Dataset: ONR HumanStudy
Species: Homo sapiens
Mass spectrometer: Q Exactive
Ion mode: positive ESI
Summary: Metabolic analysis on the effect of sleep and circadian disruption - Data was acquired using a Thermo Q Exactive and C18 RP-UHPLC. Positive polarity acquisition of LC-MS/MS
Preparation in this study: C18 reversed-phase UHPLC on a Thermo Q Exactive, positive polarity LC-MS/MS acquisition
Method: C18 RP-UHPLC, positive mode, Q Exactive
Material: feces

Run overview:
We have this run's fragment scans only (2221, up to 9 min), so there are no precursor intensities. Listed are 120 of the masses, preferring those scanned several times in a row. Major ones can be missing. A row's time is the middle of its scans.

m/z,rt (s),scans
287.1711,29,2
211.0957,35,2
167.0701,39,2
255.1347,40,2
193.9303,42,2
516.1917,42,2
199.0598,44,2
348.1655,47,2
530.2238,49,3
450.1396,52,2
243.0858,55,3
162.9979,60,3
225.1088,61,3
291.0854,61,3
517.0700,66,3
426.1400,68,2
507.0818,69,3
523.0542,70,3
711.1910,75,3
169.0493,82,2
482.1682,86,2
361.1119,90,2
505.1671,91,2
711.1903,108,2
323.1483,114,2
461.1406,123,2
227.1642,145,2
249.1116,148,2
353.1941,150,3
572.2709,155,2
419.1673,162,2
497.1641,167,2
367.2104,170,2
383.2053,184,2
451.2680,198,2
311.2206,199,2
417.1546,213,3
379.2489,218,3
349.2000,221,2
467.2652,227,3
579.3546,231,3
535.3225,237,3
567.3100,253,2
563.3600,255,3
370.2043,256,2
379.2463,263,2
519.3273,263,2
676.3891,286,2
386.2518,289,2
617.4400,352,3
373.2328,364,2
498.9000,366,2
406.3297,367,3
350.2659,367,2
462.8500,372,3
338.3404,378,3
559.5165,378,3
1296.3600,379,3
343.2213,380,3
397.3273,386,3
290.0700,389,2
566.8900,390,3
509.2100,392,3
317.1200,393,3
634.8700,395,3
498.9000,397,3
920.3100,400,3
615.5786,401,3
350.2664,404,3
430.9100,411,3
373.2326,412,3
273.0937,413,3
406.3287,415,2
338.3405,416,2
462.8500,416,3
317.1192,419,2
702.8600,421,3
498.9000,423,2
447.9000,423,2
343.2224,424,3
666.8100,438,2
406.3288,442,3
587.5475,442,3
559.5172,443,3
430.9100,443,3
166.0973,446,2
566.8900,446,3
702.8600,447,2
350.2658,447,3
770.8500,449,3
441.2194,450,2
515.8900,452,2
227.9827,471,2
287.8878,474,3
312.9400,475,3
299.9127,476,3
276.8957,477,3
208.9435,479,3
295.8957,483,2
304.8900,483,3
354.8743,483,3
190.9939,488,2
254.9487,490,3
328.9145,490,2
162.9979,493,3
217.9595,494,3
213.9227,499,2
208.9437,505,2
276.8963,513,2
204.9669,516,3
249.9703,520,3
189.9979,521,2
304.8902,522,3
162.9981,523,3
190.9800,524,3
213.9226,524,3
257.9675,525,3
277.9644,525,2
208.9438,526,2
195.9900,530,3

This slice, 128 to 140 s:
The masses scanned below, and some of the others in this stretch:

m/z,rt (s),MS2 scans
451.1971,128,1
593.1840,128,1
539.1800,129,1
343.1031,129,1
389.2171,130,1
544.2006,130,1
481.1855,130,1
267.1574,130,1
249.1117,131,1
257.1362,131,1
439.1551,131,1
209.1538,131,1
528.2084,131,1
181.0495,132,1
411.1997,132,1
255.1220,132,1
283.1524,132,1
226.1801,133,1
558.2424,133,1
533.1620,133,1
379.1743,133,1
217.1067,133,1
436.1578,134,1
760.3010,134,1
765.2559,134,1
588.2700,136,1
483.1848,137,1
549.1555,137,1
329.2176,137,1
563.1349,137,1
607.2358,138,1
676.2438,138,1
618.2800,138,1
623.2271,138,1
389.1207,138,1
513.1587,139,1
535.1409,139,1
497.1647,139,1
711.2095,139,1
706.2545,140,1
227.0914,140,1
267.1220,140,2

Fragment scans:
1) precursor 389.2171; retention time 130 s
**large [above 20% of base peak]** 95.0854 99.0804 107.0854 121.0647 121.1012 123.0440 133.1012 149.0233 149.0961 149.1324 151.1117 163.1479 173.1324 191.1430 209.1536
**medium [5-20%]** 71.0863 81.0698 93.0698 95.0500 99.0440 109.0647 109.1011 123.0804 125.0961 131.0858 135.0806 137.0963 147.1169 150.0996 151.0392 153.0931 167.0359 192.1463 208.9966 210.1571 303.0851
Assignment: Ion C19H33O8+, likely [M+H]+ of C19H32O8; structure open.
Assigned peaks: 71.0863 C5H11+ | 81.0698 C6H9+ | 93.0698 C7H9+ | 95.0500 C6H7O+ | 95.0854 C7H11+ | 99.0440 C5H7O2+ | 99.0804 C6H11O+ | 107.0854 C8H11+ | 109.0647 C7H9O+ | 109.1011 C8H13+ | 121.0647 C8H9O+ | 121.1012 C9H13+ | 123.0440 C7H7O2+ | 123.0804 C8H11O+ | 125.0961 C8H13O+ | 131.0858 C10H11+ | 133.1012 C10H13+ | 135.0806 C9H11O+ | 137.0963 C9H13O+ | 147.1169 C11H15+ | 149.0233 C8H5O3+ | 149.0961 C10H13O+ | 149.1324 C11H17+ | 151.0392 C8H7O3+ | 151.1117 C10H15O+ | 163.1479 C12H19+ | 173.1324 C13H17+ | 191.1430 C13H19O+ | 209.1536 C13H21O2+

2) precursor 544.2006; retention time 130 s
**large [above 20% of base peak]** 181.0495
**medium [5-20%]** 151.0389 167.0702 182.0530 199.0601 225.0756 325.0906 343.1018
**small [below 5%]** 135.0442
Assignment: Ion C24H34NO13+, likely [M+NH4]+ of C24H30O13; structure open.
Assigned peaks: 135.0442 C8H7O2+ | 151.0389 C8H7O3+ | 167.0702 C9H11O3+ | 181.0495 C9H9O4+ | 199.0601 C9H11O5+ | 225.0756 C11H13O5+ | 325.0906 C15H17O8+ | 343.1018 C15H19O9+
Possible structures for C24H30O13 [M+NH4]+ (probability): COc1cc(C(=O)OCC2OC(Oc3c(OC)cc(CO)cc3OC)C(O)C(O)C2O)cc(OC)c1O (in silico) 18% | COc1cc(COC2OC(COC(=O)c3cc(OC)c(O)c(OC)c3)C(O)C(O)C2O)cc(OC)c1O (in silico) 3% | not listed 79%

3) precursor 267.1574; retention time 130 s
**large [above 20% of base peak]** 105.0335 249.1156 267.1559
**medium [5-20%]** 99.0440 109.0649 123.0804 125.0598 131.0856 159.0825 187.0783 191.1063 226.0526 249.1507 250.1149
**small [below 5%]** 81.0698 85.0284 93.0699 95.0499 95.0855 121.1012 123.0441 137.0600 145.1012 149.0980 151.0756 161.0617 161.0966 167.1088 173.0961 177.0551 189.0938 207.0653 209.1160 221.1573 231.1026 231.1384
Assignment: Mass differences fit C6H10O4 to 121.1012. By mass alone: 145.1012 C11H13+, 131.0856 C10H11+, 121.1012 C9H13+, 95.0855 C7H11+, 93.0699 C7H9+, 85.0284 C4H5O2+, 81.0698 C6H9+.

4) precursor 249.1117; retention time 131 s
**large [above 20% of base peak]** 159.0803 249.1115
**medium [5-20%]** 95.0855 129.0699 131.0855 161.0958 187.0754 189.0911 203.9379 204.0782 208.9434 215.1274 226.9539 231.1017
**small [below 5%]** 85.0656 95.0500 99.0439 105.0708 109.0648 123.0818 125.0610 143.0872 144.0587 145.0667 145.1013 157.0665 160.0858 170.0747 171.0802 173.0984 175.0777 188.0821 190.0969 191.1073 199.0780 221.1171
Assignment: Ion formula C14H17O4+; adduct and structure open.
Assigned peaks: 85.0656 C5H9O+ | 95.0500 C6H7O+ | 95.0855 C7H11+ | 99.0439 C5H7O2+ | 105.0708 C8H9+ | 109.0648 C7H9O+ | 123.0818 C8H11O+ | 125.0610 C7H9O2+ | 129.0699 C10H9+ | 131.0855 C10H11+ | 145.1013 C11H13+ | 159.0803 C11H11O+ | 161.0958 C11H13O+ | 171.0802 C12H11O+ | 187.0754 C12H11O2+ | 189.0911 C12H13O2+ | 191.1073 C12H15O2+ | 221.1171 C13H17O3+ | 231.1017 C14H15O3+ | 249.1115 C14H17O4+ precursor

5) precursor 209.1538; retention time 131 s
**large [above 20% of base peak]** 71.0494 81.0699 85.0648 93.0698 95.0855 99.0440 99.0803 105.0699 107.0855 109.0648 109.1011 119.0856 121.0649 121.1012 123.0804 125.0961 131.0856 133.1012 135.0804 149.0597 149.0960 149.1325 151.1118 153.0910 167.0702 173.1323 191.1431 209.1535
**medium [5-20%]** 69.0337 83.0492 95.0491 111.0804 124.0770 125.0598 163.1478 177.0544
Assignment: Ion C13H21O2+, likely [M+H]+ of C13H20O2; structure open.
Assigned peaks: 69.0337 C4H5O+ | 71.0494 C4H7O+ | 81.0699 C6H9+ | 83.0492 C5H7O+ | 85.0648 C5H9O+ | 93.0698 C7H9+ | 95.0491 C6H7O+ | 95.0855 C7H11+ | 99.0440 C5H7O2+ | 99.0803 C6H11O+ | 105.0699 C8H9+ | 107.0855 C8H11+ | 109.0648 C7H9O+ | 109.1011 C8H13+ | 111.0804 C7H11O+ | 119.0856 C9H11+ | 121.0649 C8H9O+ | 121.1012 C9H13+ | 123.0804 C8H11O+ | 125.0598 C7H9O2+ | 125.0961 C8H13O+ | 131.0856 C10H11+ | 133.1012 C10H13+ | 135.0804 C9H11O+ | 149.0960 C10H13O+ | 149.1325 C11H17+ | 151.1118 C10H15O+ | 153.0910 C9H13O2+ | 163.1478 C12H19+ | 173.1323 C13H17+ | 191.1431 C13H19O+ | 209.1535 C13H21O2+ precursor
Possible structures for C13H20O2 [M+H]+ (probability): CC(=O)C=CC12OC1(C)CCCC2(C)C 11% | 3,5,5-trimethyl-4-(3-oxobutyl)cyclohex-2-en-1-one, CC(=O)CCC1C(C)=CC(=O)CC1(C)C 9% | not listed 80%

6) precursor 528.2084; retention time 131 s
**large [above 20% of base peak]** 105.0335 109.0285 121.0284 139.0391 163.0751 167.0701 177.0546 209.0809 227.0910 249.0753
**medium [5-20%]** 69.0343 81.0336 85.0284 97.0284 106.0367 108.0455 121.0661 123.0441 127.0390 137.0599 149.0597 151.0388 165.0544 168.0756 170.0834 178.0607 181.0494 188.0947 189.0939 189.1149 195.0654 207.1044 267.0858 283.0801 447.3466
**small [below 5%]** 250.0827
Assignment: Ion C24H34NO12+, likely [M+NH4]+ of C24H30O12; structure open.
Assigned peaks: 69.0343 C4H5O+ | 81.0336 C5H5O+ | 85.0284 C4H5O2+ | 97.0284 C5H5O2+ | 105.0335 C7H5O+ | 109.0285 C6H5O2+ | 121.0284 C7H5O2+ | 121.0661 C8H9O+ | 123.0441 C7H7O2+ | 127.0390 C6H7O3+ | 137.0599 C8H9O2+ | 139.0391 C7H7O3+ | 149.0597 C9H9O2+ | 151.0388 C8H7O3+ | 163.0751 C10H11O2+ | 165.0544 C9H9O3+ | 167.0701 C9H11O3+ | 177.0546 C10H9O3+ | 181.0494 C9H9O4+ | 195.0654 C10H11O4+ | 209.0809 C11H13O4+ | 227.0910 C11H15O5+ | 249.0753 C13H13O5+ | 267.0858 C13H15O6+ | 283.0801 C13H15O7+

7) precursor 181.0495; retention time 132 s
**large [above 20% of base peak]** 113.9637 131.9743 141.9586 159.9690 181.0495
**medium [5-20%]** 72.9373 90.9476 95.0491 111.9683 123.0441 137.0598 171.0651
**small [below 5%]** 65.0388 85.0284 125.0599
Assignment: Ion formula C9H9O4+; adduct and structure open. Possibly formed in the source. Much of the strong signal is not assigned to this ion.

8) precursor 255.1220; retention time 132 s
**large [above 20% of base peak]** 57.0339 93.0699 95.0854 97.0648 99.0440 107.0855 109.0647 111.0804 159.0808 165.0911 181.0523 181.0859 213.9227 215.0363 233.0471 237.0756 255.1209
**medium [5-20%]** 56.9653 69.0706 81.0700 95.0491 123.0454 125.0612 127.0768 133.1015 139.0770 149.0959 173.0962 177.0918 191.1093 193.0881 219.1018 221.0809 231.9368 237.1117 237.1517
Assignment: Ion formula C13H19O5+; adduct and structure open. This ion alone may not settle the call.
Assigned peaks: 57.0339 C3H5O+ | 69.0706 C5H9+ | 81.0700 C6H9+ | 93.0699 C7H9+ | 95.0491 C6H7O+ | 95.0854 C7H11+ | 97.0648 C6H9O+ | 99.0440 C5H7O2+ | 107.0855 C8H11+ | 109.0647 C7H9O+ | 111.0804 C7H11O+ | 123.0454 C7H7O2+ | 127.0768 C7H11O2+ | 133.1015 C10H13+ | 149.0959 C10H13O+ | 159.0808 C11H11O+ | 165.0911 C10H13O2+ | 173.0962 C12H13O+ | 177.0918 C11H13O2+ | 181.0859 C10H13O3+ | 219.1018 C13H15O3+ | 221.0809 C12H13O4+ | 237.1117 C13H17O4+ | 255.1209 C13H19O5+ precursor

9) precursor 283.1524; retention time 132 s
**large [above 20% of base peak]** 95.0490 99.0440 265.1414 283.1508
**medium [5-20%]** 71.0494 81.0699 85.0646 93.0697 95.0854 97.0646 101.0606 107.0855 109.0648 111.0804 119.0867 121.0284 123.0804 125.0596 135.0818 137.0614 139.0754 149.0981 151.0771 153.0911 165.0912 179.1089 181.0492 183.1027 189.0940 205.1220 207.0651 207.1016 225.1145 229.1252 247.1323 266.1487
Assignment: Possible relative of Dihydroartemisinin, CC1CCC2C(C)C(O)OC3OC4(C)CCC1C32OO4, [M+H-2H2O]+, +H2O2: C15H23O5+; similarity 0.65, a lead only. Formula candidates: C15H23O5+ 0.85. Under C15H23O5+: assigned product ions: 265.1414 C15H21O4+, 247.1323 C15H19O3+, 207.1016 C12H15O3+, 205.1220 C13H17O2+, 183.1027 C10H15O3+, 181.0492 C9H9O4+, 165.0912 C10H13O2+, 153.0911 C9H13O2+, 139.0754 C8H11O2+, 135.0818 C9H11O+, 125.0596 C7H9O2+, 123.0804 C8H11O+, 121.0284 C7H5O2+, 119.0867 C9H11+, 111.0804 C7H11O+, 109.0648 C7H9O+, 107.0855 C8H11+, 101.0606 C5H9O2+, 99.0440 C5H7O2+, 97.0646 C6H9O+, 95.0854 C7H11+, 95.0490 C6H7O+, 93.0697 C7H9+, 85.0646 C5H9O+, 81.0699 C6H9+, 71.0494 C4H7O+. Mass differences fit H2O to 265.1414, 2 H2O to 247.1323.

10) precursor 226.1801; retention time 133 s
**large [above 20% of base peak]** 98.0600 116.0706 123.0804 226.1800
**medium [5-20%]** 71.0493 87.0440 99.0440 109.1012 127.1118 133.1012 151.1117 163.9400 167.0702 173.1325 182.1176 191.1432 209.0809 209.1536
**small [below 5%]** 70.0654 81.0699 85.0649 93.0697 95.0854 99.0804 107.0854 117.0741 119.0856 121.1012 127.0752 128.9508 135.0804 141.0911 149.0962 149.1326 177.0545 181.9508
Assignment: Comes out with scan 5, and together they fit one molecule, C13H20O2, as [M+H]+ there and [M+NH4]+ here. So this ion is probably C13H24NO2+.
Assigned peaks: 71.0493 C4H7O+ | 81.0699 C6H9+ | 85.0649 C5H9O+ | 87.0440 C4H7O2+ | 93.0697 C7H9+ | 95.0854 C7H11+ | 99.0440 C5H7O2+ | 99.0804 C6H11O+ | 107.0854 C8H11+ | 109.1012 C8H13+ | 119.0856 C9H11+ | 121.1012 C9H13+ | 123.0804 C8H11O+ | 127.0752 C7H11O2+ | 127.1118 C8H15O+ | 133.1012 C10H13+ | 141.0911 C8H13O2+ | 149.0962 C10H13O+ | 149.1326 C11H17+ | 151.1117 C10H15O+ | 173.1325 C13H17+ | 182.1176 C10H16NO2+ | 191.1432 C13H19O+ | 209.1536 C13H21O2+ | 226.1800 C13H24NO2+ precursor

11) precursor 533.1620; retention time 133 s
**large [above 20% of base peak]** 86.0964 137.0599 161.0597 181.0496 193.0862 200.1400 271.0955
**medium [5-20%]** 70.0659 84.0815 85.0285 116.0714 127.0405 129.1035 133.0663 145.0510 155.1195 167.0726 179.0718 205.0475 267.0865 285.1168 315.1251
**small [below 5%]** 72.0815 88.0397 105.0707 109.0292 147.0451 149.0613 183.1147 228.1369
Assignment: Comes out with scan 6, and the two masses fit one molecule, C24H30O12, as [M+NH4]+ there and [M+Na]+ here. Without that clue: By mass alone: 129.1035 C6H13N2O+, 116.0714 C5H10NO2+, 86.0964 C5H12N+, 85.0285 C4H5O2+, 84.0815 C5H10N+, 70.0659 C4H8N+. Possible markers: 86.0964 (leucine or isoleucine immonium).

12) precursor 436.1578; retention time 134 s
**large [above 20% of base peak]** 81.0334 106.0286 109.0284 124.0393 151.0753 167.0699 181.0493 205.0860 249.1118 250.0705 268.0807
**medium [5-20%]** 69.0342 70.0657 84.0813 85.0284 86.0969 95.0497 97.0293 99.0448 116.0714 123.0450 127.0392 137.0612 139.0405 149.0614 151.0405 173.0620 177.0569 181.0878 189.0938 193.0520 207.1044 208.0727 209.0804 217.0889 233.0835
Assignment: Ion C21H26NO9+, likely [M+H]+ of C21H25NO9; structure open. Likely class: Organooxygen compounds.
Assigned peaks: 69.0342 C4H5O+ | 70.0657 C4H8N+ | 81.0334 C5H5O+ | 84.0813 C5H10N+ | 85.0284 C4H5O2+ | 86.0969 C5H12N+ | 95.0497 C6H7O+ | 97.0293 C5H5O2+ | 99.0448 C5H7O2+ | 106.0286 C6H4NO+ | 109.0284 C6H5O2+ | 116.0714 C5H10NO2+ | 123.0450 C7H7O2+ | 124.0393 C6H6NO2+ | 127.0392 C6H7O3+ | 151.0753 C9H11O2+ | 167.0699 C9H11O3+ | 181.0493 C9H9O4+ | 205.0860 C12H13O3+ | 209.0804 C11H13O4+ | 249.1118 C14H17O4+ | 250.0705 C12H12NO5+ | 268.0807 C12H14NO6+

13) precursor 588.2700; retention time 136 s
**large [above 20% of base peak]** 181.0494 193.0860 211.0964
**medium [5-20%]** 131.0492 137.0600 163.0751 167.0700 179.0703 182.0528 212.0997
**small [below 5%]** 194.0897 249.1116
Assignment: [M+NH4]+ of C27H38O13; a weak lead is COc1cc(C(O)C(CO)Oc2c(OC)cc(CCCO)cc2OC)ccc1OC1OC(CO)C(O)C(O)C1O or something close to it.
Assigned peaks: 131.0492 C9H7O+ | 137.0600 C8H9O2+ | 163.0751 C10H11O2+ | 167.0700 C9H11O3+ | 179.0703 C10H11O3+ | 181.0494 C9H9O4+ | 193.0860 C11H13O3+ | 211.0964 C11H15O4+ | 249.1116 C14H17O4+

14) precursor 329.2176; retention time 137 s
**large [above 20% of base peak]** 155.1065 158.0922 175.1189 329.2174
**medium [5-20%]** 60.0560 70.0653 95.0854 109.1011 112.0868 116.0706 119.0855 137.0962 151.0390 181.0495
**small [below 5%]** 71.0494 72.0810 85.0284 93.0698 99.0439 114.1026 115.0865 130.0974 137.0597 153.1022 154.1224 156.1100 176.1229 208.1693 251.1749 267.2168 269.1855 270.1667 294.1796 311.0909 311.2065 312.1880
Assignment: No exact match. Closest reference: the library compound, CCCC=CC(=O)NC(CCCNC(=N)N)C(=O)O ([M+H]+ 271.1765), shifted by +58.0419 (+C3H6O). That gives C15H28N4O4 ([M+H]+). The formula is firmer than the structure.
Assigned peaks: 70.0653 C4H8N+ | 72.0810 C4H10N+ | 112.0868 C5H10N3+ | 114.1026 C5H12N3+ | 115.0865 C5H11N2O+ | 116.0706 C5H10NO2+ | 130.0974 C5H12N3O+ | 137.0962 C9H13O+ | 155.1065 C9H15O2+ | 158.0922 C6H12N3O2+ | 175.1189 C6H15N4O2+ | 251.1749 C14H23N2O2+ | 269.1855 C14H25N2O3+ | 311.2065 C15H27N4O3+ | 329.2174 C15H29N4O4+ precursor

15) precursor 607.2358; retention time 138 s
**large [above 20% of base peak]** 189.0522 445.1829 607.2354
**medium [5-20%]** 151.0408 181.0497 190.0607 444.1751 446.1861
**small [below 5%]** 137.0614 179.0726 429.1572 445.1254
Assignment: Ion C28H40NaO13+, likely [M+Na]+ of C28H40O13; structure open.
Assigned peaks: 181.0497 C9H9O4+ | 189.0522 C9H10NaO3+ | 445.1829 C22H30NaO8+ | 607.2354 C28H40NaO13+ precursor
Possible structures for C28H40O13 [M+Na]+ (probability): COc1cc(CC(CO)C(CO)Cc2cc(OC)c(OC3OC(CO)C(O)C(O)C3O)c(OC)c2)cc(OC)c1O 45% | COCC(Cc1cc(OC)c(O)c(OC)c1)C(COC1OC(CO)C(O)C(O)C1O)Cc1cc(O)c(O)c(OC)c1 4% | COc1cc(CC(CO)C(COC2OC(CO)C(O)C(O)C2O)Cc2cc(OC)c(O)c(OC)c2)cc(OC)c1O 3% | not listed 48%

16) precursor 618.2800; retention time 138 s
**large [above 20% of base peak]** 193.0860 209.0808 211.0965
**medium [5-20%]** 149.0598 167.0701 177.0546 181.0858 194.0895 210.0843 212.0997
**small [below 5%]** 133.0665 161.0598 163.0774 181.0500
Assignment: Ion C28H44NO14+, likely [M+NH4]+ of C28H40O14; structure open.
Assigned peaks: 149.0598 C9H9O2+ | 161.0598 C10H9O2+ | 167.0701 C9H11O3+ | 177.0546 C10H9O3+ | 181.0500 C9H9O4+ | 181.0858 C10H13O3+ | 193.0860 C11H13O3+ | 209.0808 C11H13O4+ | 211.0965 C11H15O4+
Possible structures for C28H40O14 [M+NH4]+ (probability): COc1cc(C(OC2OC(CO)C(O)C(O)C2O)C(CO)Oc2c(OC)cc(CCCO)cc2OC)cc(OC)c1O (in silico) 6% | COc1cc(CCCO)cc(OC)c1OC(CO)C(O)c1cc(OC)c(OC2OC(CO)C(O)C(O)C2O)c(OC)c1 (in silico) 4% | COc1cc(C(O)C(COC2OC(CO)C(O)C(O)C2O)Oc2c(OC)cc(CCCO)cc2OC)cc(OC)c1O (in silico) 3% | not listed 87%

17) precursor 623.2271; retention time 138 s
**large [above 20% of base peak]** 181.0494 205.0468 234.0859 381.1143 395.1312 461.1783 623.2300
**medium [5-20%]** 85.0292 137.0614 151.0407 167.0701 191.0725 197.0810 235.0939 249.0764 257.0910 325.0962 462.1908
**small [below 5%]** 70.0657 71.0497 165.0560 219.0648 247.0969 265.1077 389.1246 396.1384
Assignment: Mass differences fit C6H10O5 to 461.1783. By mass alone: 85.0292 C4H5O2+.

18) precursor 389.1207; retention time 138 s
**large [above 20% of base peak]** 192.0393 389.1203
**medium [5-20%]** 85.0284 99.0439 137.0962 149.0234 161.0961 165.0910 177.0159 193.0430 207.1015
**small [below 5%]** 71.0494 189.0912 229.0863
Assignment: Ion C18H22NaO8+, likely [M+Na]+ of C18H22O8; structure open.
Assigned peaks: 71.0494 C4H7O+ | 85.0284 C4H5O2+ | 99.0439 C5H7O2+ | 137.0962 C9H13O+ | 149.0234 C8H5O3+ | 161.0961 C11H13O+ | 165.0910 C10H13O2+ | 177.0159 C7H6NaO4+ | 189.0912 C12H13O2+ | 207.1015 C12H15O3+ | 229.0863 C14H13O3+ | 389.1203 C18H22NaO8+ precursor

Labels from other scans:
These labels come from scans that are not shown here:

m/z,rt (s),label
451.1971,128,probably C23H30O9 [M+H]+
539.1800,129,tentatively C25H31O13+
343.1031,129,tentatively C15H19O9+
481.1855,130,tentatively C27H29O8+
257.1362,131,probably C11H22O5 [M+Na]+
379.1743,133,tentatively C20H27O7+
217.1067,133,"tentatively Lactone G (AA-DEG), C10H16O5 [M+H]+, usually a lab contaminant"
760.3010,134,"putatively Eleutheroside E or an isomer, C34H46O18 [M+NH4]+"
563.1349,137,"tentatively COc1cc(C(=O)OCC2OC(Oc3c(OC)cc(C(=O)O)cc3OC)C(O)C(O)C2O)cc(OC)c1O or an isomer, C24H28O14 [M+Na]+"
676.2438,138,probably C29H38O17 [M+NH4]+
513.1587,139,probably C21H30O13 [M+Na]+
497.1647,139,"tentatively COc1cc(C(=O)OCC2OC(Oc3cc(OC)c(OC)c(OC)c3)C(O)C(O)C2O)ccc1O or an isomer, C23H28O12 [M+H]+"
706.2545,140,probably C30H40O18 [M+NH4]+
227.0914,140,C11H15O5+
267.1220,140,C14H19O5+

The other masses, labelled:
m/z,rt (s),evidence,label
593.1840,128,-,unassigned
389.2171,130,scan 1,probably C19H32O8 [M+H]+
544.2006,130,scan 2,probably C24H30O13 [M+NH4]+
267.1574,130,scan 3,unassigned
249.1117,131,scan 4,C14H17O4+
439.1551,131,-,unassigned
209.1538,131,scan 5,probably C13H20O2 [M+H]+
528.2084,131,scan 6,probably C24H30O12 [M+NH4]+
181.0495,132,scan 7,probably C9H9O4+ (the spectrum may be mixed)
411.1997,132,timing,probably [M+Na]+ of the molecule that gives 389.2171 (C19H32O8)
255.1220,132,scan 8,probably C13H19O5+
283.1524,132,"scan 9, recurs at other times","unassigned (perhaps background, or a peak's tail)"
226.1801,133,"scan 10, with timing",probably [M+NH4]+ of the molecule that gives 209.1538 (C13H20O2)
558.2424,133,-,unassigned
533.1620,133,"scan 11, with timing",probably [M+Na]+ of the molecule that gives 528.2084 (C24H30O12)
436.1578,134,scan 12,probably C21H25NO9 [M+H]+
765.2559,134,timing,probably [M+Na]+ of the molecule that gives 760.3010 (putatively Eleutheroside E or an isomer)
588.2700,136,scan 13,"tentatively COc1cc(C(O)C(CO)Oc2c(OC)cc(CCCO)cc2OC)ccc1OC1OC(CO)C(O)C(O)C1O or an isomer, C27H38O13 [M+NH4]+"
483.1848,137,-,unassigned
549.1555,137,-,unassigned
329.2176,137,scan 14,probably C15H28N4O4 [M+H]+
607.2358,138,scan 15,probably C28H40O13 [M+Na]+
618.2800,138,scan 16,probably C28H40O14 [M+NH4]+
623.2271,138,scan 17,unassigned
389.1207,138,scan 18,probably C18H22O8 [M+Na]+
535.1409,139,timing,probably [M+2Na-H]+ of the molecule that gives 513.1587 (C21H30O13)
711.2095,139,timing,probably [M+Na]+ of the molecule that gives 706.2545 (C30H40O18)

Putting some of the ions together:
- At 130 s, 2 masses probably come from one molecule, C19H32O8: 389.2171 [M+H]+ and 411.1997 [M+Na]+.
- At 131 s, 2 masses probably come from one molecule, C13H20O2: 209.1538 [M+H]+ and 226.1801 [M+NH4]+.
- At 131 s, 2 masses probably come from one molecule, C24H30O12: 528.2084 [M+NH4]+ and 533.1620 [M+Na]+.
- At 134 s, 2 masses probably come from one molecule, putatively Eleutheroside E or an isomer (C34H46O18): 760.3010 [M+NH4]+ and 765.2559 [M+Na]+.
- At 139 s, 2 masses probably come from one molecule, C21H30O13: 513.1587 [M+Na]+ and 535.1409 [M+2Na-H]+.
- At 140 s, 2 masses probably come from one molecule, C30H40O18: 706.2545 [M+NH4]+ and 711.2095 [M+Na]+.